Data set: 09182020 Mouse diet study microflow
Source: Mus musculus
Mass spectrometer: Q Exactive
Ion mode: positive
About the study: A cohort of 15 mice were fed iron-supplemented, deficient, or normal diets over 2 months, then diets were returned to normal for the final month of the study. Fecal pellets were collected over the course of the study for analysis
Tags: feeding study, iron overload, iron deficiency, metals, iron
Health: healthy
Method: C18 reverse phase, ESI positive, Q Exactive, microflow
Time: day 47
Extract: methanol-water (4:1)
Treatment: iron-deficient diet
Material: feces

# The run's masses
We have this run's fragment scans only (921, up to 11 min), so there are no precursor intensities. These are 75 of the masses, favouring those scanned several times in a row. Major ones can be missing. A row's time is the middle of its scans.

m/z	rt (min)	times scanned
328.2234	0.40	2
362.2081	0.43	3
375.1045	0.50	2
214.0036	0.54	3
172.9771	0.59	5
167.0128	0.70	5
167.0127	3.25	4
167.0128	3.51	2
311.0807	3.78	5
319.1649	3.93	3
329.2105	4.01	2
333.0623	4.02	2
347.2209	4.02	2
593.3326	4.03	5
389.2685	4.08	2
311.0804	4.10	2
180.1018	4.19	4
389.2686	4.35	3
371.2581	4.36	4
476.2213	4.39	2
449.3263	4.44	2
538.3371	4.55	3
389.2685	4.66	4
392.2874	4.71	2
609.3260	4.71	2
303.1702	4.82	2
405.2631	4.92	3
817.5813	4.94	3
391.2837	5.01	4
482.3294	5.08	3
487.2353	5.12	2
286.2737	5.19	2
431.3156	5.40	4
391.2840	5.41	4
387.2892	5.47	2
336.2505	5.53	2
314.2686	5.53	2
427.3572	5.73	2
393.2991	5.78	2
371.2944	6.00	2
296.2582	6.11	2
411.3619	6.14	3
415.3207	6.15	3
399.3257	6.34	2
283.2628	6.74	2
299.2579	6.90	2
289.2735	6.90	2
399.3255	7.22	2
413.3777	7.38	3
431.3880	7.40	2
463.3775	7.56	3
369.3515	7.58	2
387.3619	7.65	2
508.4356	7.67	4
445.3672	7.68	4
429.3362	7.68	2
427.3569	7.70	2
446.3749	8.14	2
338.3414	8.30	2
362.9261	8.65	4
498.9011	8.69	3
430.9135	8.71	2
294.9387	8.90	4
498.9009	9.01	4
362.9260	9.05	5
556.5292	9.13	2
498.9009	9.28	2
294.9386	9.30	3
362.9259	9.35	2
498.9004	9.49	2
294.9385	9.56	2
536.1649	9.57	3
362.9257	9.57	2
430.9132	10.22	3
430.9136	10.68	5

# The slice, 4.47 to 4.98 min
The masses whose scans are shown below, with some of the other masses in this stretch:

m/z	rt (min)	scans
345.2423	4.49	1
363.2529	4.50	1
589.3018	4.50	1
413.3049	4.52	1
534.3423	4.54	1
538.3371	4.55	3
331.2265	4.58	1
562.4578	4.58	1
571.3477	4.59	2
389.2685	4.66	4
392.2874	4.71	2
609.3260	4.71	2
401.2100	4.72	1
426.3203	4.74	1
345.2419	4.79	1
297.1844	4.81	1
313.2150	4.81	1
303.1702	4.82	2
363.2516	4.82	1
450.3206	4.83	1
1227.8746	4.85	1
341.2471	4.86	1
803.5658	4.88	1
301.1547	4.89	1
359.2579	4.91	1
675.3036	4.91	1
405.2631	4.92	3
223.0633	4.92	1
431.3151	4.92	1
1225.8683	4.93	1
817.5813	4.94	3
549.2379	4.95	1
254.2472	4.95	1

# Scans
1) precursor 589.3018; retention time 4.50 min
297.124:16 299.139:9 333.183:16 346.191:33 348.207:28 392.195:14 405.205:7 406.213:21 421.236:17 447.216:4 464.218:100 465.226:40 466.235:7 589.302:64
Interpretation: C33H41N4O6+; most likely C33H40N4O6 as [M+H]+. No structure assigned. (p = 0.84). Likely class: Tetrapyrroles and derivatives.
Ranked candidates for C33H40N4O6 [M+H]+:
CC=C1C(=CC2=NC(=Cc3[nH]c(CC4NC(=O)C(CC)=C4C)c(C)c3CCC(=O)O)C(CCC(=O)O)=C2C)NC(=O)C1C (in silico): 10%
none of these: 90%
Peaks:
297.124 = C17H17N2O3+
299.139 = C17H19N2O3+
333.183 = C21H23N3O+•
346.191 = C22H24N3O+
348.207 = C22H26N3O+
392.195 = C20H28N2O6+•
406.213 = C24H28N3O3+
421.236 = C25H31N3O3+•
447.216 = C28H31O5+
464.218 = C26H30N3O5+
589.302 = C33H41N4O6+ precursor

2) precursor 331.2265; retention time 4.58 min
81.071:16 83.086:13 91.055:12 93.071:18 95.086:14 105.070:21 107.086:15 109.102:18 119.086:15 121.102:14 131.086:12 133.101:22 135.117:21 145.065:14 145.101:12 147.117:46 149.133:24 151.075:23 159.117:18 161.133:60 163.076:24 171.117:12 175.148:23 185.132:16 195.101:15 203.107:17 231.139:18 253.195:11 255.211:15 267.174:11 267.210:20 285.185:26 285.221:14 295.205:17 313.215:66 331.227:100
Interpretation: Composition C21H31O3+; not identified further. (p = 0.99). Likely class: Steroids and steroid derivatives.
Peaks:
81.071 = C6H9+
83.086 = C6H11+
91.055 = C7H7+
93.071 = C7H9+
95.086 = C7H11+
105.070 = C8H9+
107.086 = C8H11+
109.102 = C8H13+
119.086 = C9H11+
121.102 = C9H13+
131.086 = C10H11+
133.101 = C10H13+
135.117 = C10H15+
145.065 = C10H9O+
145.101 = C11H13+
147.117 = C11H15+
149.133 = C11H17+
151.075 = C9H11O2+
159.117 = C12H15+
161.133 = C12H17+
163.076 = C10H11O2+
171.117 = C13H15+
175.148 = C13H19+
185.132 = C14H17+
195.101 = C11H15O3+
203.107 = C13H15O2+
231.139 = C15H19O2+
253.195 = C19H25+ (loss of C2H6O3)
255.211 = C19H27+ (loss of C2H4O3)
267.174 = C19H23O+
285.185 = C19H25O2+ (loss of C2H6O)
285.221 = C20H29O+ (loss of CH2O2)
295.205 = C21H27O+ (loss of 2 H2O)
331.227 = C21H31O3+ precursor

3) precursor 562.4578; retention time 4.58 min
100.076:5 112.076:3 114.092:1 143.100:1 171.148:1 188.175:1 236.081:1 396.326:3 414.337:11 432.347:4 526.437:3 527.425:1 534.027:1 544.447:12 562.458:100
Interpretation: C33H60N3O4+; most likely C33H59N3O4 as [M+H]+. No structure assigned. (p = 0.99). Likely class: Steroids and steroid derivatives.
Peaks:
100.076 = C5H10NO+
112.076 = C6H10NO+
114.092 = C6H12NO+
171.148 = C9H19N2O+
188.175 = C9H22N3O+
414.337 = C27H44NO2+
432.347 = C27H46NO3+
526.437 = C33H56N3O2+ (loss of 2 H2O)
544.447 = C33H58N3O3+ (loss of H2O)
562.458 = C33H60N3O4+ precursor

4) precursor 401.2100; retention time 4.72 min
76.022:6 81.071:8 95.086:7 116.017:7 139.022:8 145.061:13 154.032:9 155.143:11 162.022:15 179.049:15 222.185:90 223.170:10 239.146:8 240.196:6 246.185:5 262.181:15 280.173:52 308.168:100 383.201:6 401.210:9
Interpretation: C19H33N2O5S+; most likely C19H32N2O5S as [M+H]+. No structure assigned. (p = 0.81). Likely class: Carboxylic acids and derivatives.
Peaks:
76.022 = C2H6NS+
81.071 = C6H9+
95.086 = C7H11+
116.017 = C4H6NOS+
139.022 = C7H7OS+
145.061 = C5H9N2O3+
154.032 = C7H8NOS+
155.143 = C10H19O+
162.022 = C5H8NO3S+
222.185 = C14H24NO+
223.170 = C14H23O2+
239.146 = C14H23OS+
240.196 = C14H26NO2+
246.185 = C16H24NO+
262.181 = C16H24NO2+
280.173 = C16H26NOS+
308.168 = C17H26NO2S+ (loss of C2H7NO3)
383.201 = C19H31N2O4S+ (loss of H2O)
401.210 = C19H33N2O5S+ precursor

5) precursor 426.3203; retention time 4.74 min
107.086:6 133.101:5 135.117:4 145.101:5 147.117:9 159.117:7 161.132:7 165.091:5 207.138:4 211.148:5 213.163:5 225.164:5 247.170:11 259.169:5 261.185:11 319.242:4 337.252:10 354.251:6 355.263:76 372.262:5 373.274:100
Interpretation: [M+NH4]+ of C24H40O5. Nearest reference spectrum cholic acid, CC(CCC(=O)O)C1CCC2C3C(O)CC4CC(O)CCC4(C)C3CC(O)C12C; the fit is partial, so an isomer is as likely. Compound class: Lipids and lipid-like molecules / Steroids and steroid derivatives.
Peaks:
107.086 = C8H11+
133.101 = C10H13+
135.117 = C10H15+
145.101 = C11H13+
147.117 = C11H15+
159.117 = C12H15+
161.132 = C12H17+
207.138 = C13H19O2+
211.148 = C16H19+
213.163 = C16H21+
225.164 = C17H21+
337.252 = C24H33O+
355.263 = C24H35O2+
373.274 = C24H37O3+ (loss of 2 H2O + NH3)

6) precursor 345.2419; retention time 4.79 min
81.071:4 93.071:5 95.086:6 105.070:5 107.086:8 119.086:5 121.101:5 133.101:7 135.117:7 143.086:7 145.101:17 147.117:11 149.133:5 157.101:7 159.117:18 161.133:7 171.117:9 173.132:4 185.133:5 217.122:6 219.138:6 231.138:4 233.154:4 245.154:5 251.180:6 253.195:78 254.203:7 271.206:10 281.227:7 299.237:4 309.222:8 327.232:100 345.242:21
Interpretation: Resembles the [M+H]+ spectrum of androstanedione (CC12CCC3C(CCC4CC(=O)CCC43C)C1CCC2=O, m/z 289.2162); the precursor differs by +C3H4O. Ion C22H33O3+, neutral C22H32O3. The formula is firmer than the structure.
Peaks:
81.071 = C6H9+
93.071 = C7H9+
95.086 = C7H11+
105.070 = C8H9+
107.086 = C8H11+
119.086 = C9H11+
121.101 = C9H13+
133.101 = C10H13+
135.117 = C10H15+
145.101 = C11H13+
147.117 = C11H15+
149.133 = C11H17+
157.101 = C12H13+
159.117 = C12H15+
161.133 = C12H17+
171.117 = C13H15+
173.132 = C13H17+
185.133 = C14H17+
217.122 = C14H17O2+
219.138 = C14H19O2+
233.154 = C15H21O2+
245.154 = C16H21O2+
253.195 = C19H25+ (loss of C3H8O3)
271.206 = C19H27O+ (loss of C3H6O2)
299.237 = C21H31O+ (loss of CH2O2)
309.222 = C22H29O+ (loss of 2 H2O)
327.232 = C22H31O2+ (loss of H2O)
345.242 = C22H33O3+ precursor

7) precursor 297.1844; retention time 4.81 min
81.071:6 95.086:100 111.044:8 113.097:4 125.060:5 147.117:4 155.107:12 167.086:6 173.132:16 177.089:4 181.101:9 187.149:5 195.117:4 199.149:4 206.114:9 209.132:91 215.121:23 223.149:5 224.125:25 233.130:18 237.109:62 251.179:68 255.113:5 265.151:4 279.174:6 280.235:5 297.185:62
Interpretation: Tentative composition C20H25O2+. (p = 0.53).
Peaks:
81.071 = C6H9+
95.086 = C7H11+
111.044 = C6H7O2+
113.097 = C7H13O+
125.060 = C7H9O2+
147.117 = C11H15+
155.107 = C9H15O2+
167.086 = C13H11+
173.132 = C13H17+
181.101 = C14H13+
187.149 = C14H19+
195.117 = C15H15+
199.149 = C15H19+ (loss of C5H6O2)
209.132 = C16H17+ (loss of C4H8O2)
223.149 = C17H19+ (loss of C3H6O2)
251.179 = C19H23+ (loss of CH2O2)
297.185 = C20H25O2+ precursor

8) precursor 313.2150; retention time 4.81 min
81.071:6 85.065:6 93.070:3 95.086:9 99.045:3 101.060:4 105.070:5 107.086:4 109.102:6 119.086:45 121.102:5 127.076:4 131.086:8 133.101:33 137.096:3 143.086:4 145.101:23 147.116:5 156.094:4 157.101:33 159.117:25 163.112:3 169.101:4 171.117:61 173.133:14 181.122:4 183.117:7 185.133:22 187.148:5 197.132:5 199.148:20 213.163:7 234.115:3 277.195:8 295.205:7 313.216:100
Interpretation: Tentative composition C21H29O2+. (p = 0.81).
Peaks:
81.071 = C6H9+
85.065 = C5H9O+
93.070 = C7H9+
95.086 = C7H11+
99.045 = C5H7O2+
101.060 = C5H9O2+
105.070 = C8H9+
107.086 = C8H11+
109.102 = C8H13+
119.086 = C9H11+
121.102 = C9H13+
127.076 = C7H11O2+
131.086 = C10H11+
133.101 = C10H13+
137.096 = C9H13O+
143.086 = C11H11+
145.101 = C11H13+
147.116 = C11H15+
157.101 = C12H13+
159.117 = C12H15+
163.112 = C11H15O+
169.101 = C13H13+
171.117 = C13H15+
173.133 = C13H17+
181.122 = C11H17O2+
183.117 = C14H15+
185.133 = C14H17+
187.148 = C14H19+
197.132 = C15H17+
199.148 = C15H19+
213.163 = C16H21+
277.195 = C21H25+ (loss of 2 H2O)
295.205 = C21H27O+ (loss of H2O)
313.216 = C21H29O2+ precursor

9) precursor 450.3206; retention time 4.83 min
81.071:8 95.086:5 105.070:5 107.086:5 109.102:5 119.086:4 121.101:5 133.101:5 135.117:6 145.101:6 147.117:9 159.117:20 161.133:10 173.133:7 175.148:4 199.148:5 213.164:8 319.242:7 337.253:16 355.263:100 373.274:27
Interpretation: Composition C26H44NO5+; not identified further. (p = 0.97). Likely class: Steroids and steroid derivatives.
Peaks:
81.071 = C6H9+
95.086 = C7H11+
105.070 = C8H9+
107.086 = C8H11+
109.102 = C8H13+
119.086 = C9H11+
121.101 = C9H13+
133.101 = C10H13+
135.117 = C10H15+
145.101 = C11H13+
147.117 = C11H15+
159.117 = C12H15+
161.133 = C12H17+
173.133 = C13H17+
175.148 = C13H19+
199.148 = C15H19+
213.164 = C16H21+
319.242 = C24H31+
337.253 = C24H33O+
355.263 = C24H35O2+
373.274 = C24H37O3+ (loss of C2H7NO2)

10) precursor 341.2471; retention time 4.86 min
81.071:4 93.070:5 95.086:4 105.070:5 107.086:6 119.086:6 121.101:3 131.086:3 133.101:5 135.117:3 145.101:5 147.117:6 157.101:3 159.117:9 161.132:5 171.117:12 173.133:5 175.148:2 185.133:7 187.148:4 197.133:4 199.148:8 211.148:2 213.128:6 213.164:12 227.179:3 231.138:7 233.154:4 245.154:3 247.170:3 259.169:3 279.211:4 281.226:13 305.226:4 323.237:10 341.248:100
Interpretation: Composition C23H33O2+; not identified further. (p = 1.00). Likely class: Steroids and steroid derivatives.
Peaks:
81.071 = C6H9+
93.070 = C7H9+
95.086 = C7H11+
105.070 = C8H9+
107.086 = C8H11+
119.086 = C9H11+
121.101 = C9H13+
131.086 = C10H11+
133.101 = C10H13+
135.117 = C10H15+
145.101 = C11H13+
147.117 = C11H15+
157.101 = C12H13+
159.117 = C12H15+
161.132 = C12H17+
171.117 = C13H15+
173.133 = C13H17+
175.148 = C13H19+
185.133 = C14H17+
187.148 = C14H19+
197.133 = C15H17+
199.148 = C15H19+
211.148 = C16H19+
213.128 = C15H17O+
213.164 = C16H21+
227.179 = C17H23+
231.138 = C15H19O2+
233.154 = C15H21O2+
245.154 = C16H21O2+ (loss of C7H12)
247.170 = C16H23O2+ (loss of C7H10)
259.169 = C17H23O2+ (loss of C6H10)
279.211 = C21H27+ (loss of C2H6O2)
281.226 = C21H29+ (loss of C2H4O2)
323.237 = C23H31O+ (loss of H2O)
341.248 = C23H33O2+ precursor

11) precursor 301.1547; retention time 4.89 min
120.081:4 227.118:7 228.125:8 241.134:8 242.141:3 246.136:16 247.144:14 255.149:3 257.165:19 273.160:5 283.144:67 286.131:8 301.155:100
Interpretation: C17H21N2O3+; most likely C17H20N2O3 as [M+H]+. No structure assigned. (p = 0.81).
Ranked candidates for C17H20N2O3 [M+H]+:
C=CC1=C(C)C(=O)NC1=Cc1[nH]c(C)c(CCC(=O)O)c1C: 16%
none of these: 84%
Peaks:
120.081 = C8H10N+
227.118 = C14H15N2O+ (loss of C3H6O2)
228.125 = C14H16N2O+•
241.134 = C15H17N2O+ (loss of C2H4O2)
246.136 = C14H18N2O2+•
247.144 = C14H19N2O2+ (loss of C3H2O)
255.149 = C16H19N2O+ (loss of CH2O2)
257.165 = C16H21N2O+ (loss of CO2)
273.160 = C16H21N2O2+ (loss of CO)
283.144 = C17H19N2O2+ (loss of H2O)
286.131 = C16H18N2O3+•
301.155 = C17H21N2O3+ precursor

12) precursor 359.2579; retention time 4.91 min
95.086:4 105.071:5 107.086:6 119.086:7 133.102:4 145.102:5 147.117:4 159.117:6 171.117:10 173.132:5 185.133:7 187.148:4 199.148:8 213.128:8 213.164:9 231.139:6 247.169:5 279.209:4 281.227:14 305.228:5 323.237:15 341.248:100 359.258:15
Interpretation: Composition C23H35O3+; not identified further. (p = 1.00).
Peaks:
95.086 = C7H11+
105.071 = C8H9+
107.086 = C8H11+
119.086 = C9H11+
133.102 = C10H13+
145.102 = C11H13+
147.117 = C11H15+
159.117 = C12H15+
171.117 = C13H15+
173.132 = C13H17+
185.133 = C14H17+
187.148 = C14H19+
199.148 = C15H19+
213.128 = C15H17O+
213.164 = C16H21+
231.139 = C15H19O2+
247.169 = C16H23O2+
281.227 = C21H29+ (loss of C2H6O3)
305.228 = C23H29+ (loss of 3 H2O)
323.237 = C23H31O+ (loss of 2 H2O)
341.248 = C23H33O2+ (loss of H2O)
359.258 = C23H35O3+ precursor

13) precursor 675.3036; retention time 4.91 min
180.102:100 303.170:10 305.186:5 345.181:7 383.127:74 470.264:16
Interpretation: Formula candidates: C39H44N2NaO7+, score 0.14; C36H48KN2O8+, score 0.10.

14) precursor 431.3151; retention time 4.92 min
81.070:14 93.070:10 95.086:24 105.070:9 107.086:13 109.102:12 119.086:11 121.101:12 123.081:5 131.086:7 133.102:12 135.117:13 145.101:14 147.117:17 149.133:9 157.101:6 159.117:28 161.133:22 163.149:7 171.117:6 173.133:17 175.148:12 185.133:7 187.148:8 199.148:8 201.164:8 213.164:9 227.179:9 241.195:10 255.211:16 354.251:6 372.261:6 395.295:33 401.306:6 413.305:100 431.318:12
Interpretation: Composition C27H43O4+; not identified further. (p = 1.00). Likely class: Steroids and steroid derivatives.
Peaks:
81.070 = C6H9+
93.070 = C7H9+
95.086 = C7H11+
105.070 = C8H9+
107.086 = C8H11+
109.102 = C8H13+
119.086 = C9H11+
121.101 = C9H13+
123.081 = C8H11O+
131.086 = C10H11+
133.102 = C10H13+
135.117 = C10H15+
145.101 = C11H13+
147.117 = C11H15+
149.133 = C11H17+
157.101 = C12H13+
159.117 = C12H15+
161.133 = C12H17+
163.149 = C12H19+
171.117 = C13H15+
173.133 = C13H17+
175.148 = C13H19+
185.133 = C14H17+
187.148 = C14H19+
199.148 = C15H19+
201.164 = C15H21+
213.164 = C16H21+
227.179 = C17H23+
241.195 = C18H25+
255.211 = C19H27+
395.295 = C27H39O2+ (loss of 2 H2O)
401.306 = C26H41O3+ (loss of CH2O)
413.305 = C27H41O3+ (loss of H2O)
431.318 = C27H43O4+ precursor

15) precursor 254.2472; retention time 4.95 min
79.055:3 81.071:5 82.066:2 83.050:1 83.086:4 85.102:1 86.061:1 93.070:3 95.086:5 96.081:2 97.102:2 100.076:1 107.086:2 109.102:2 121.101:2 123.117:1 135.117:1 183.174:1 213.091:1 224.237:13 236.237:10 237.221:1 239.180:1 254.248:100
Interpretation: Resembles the [M+H-H2O]+ spectrum of SPB 17:1;O2 (m/z 268.2635); the precursor differs by -CH2. Ion formula C16H32NO+. Treat the relationship as a lead only.
Peaks:
79.055 = C6H7+
81.071 = C6H9+
83.086 = C6H11+
93.070 = C7H9+
95.086 = C7H11+
97.102 = C7H13+
107.086 = C8H11+
109.102 = C8H13+
121.101 = C9H13+
135.117 = C10H15+
183.174 = C12H23O+ (loss of C4H9N)
224.237 = C15H30N+ (loss of CH2O)
236.237 = C16H30N+ (loss of H2O)
254.248 = C16H32NO+ precursor

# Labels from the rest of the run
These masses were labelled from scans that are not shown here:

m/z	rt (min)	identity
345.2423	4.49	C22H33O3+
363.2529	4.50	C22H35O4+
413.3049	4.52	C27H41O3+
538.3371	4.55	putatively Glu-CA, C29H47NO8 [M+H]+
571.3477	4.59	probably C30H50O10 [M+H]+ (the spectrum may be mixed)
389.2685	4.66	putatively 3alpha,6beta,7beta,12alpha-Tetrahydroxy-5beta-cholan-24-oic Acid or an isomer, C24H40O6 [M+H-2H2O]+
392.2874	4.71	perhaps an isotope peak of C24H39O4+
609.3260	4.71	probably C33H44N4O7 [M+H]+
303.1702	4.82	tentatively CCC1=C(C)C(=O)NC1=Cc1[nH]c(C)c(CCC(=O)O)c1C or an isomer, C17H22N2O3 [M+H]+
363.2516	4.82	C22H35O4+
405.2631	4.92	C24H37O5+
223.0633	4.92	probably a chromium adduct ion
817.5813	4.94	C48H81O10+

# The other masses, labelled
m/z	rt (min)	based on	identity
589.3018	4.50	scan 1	probably C33H40N4O6 [M+H]+
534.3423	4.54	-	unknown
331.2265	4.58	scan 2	C21H31O3+
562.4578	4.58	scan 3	probably C33H59N3O4 [M+H]+
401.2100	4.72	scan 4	probably C19H32N2O5S [M+H]+
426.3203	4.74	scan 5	tentatively cholic acid or an isomer, C24H40O5 [M+NH4]+
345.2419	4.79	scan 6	probably C22H32O3 [M+H]+
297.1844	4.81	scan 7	tentatively C20H25O2+
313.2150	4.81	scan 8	tentatively C21H29O2+
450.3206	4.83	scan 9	C26H44NO5+
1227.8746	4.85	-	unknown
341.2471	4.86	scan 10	C23H33O2+
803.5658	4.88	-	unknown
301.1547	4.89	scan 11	probably C17H20N2O3 [M+H]+
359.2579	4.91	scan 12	C23H35O3+
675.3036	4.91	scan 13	unknown
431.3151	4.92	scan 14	C27H43O4+
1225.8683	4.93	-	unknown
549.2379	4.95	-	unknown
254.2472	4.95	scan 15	C16H32NO+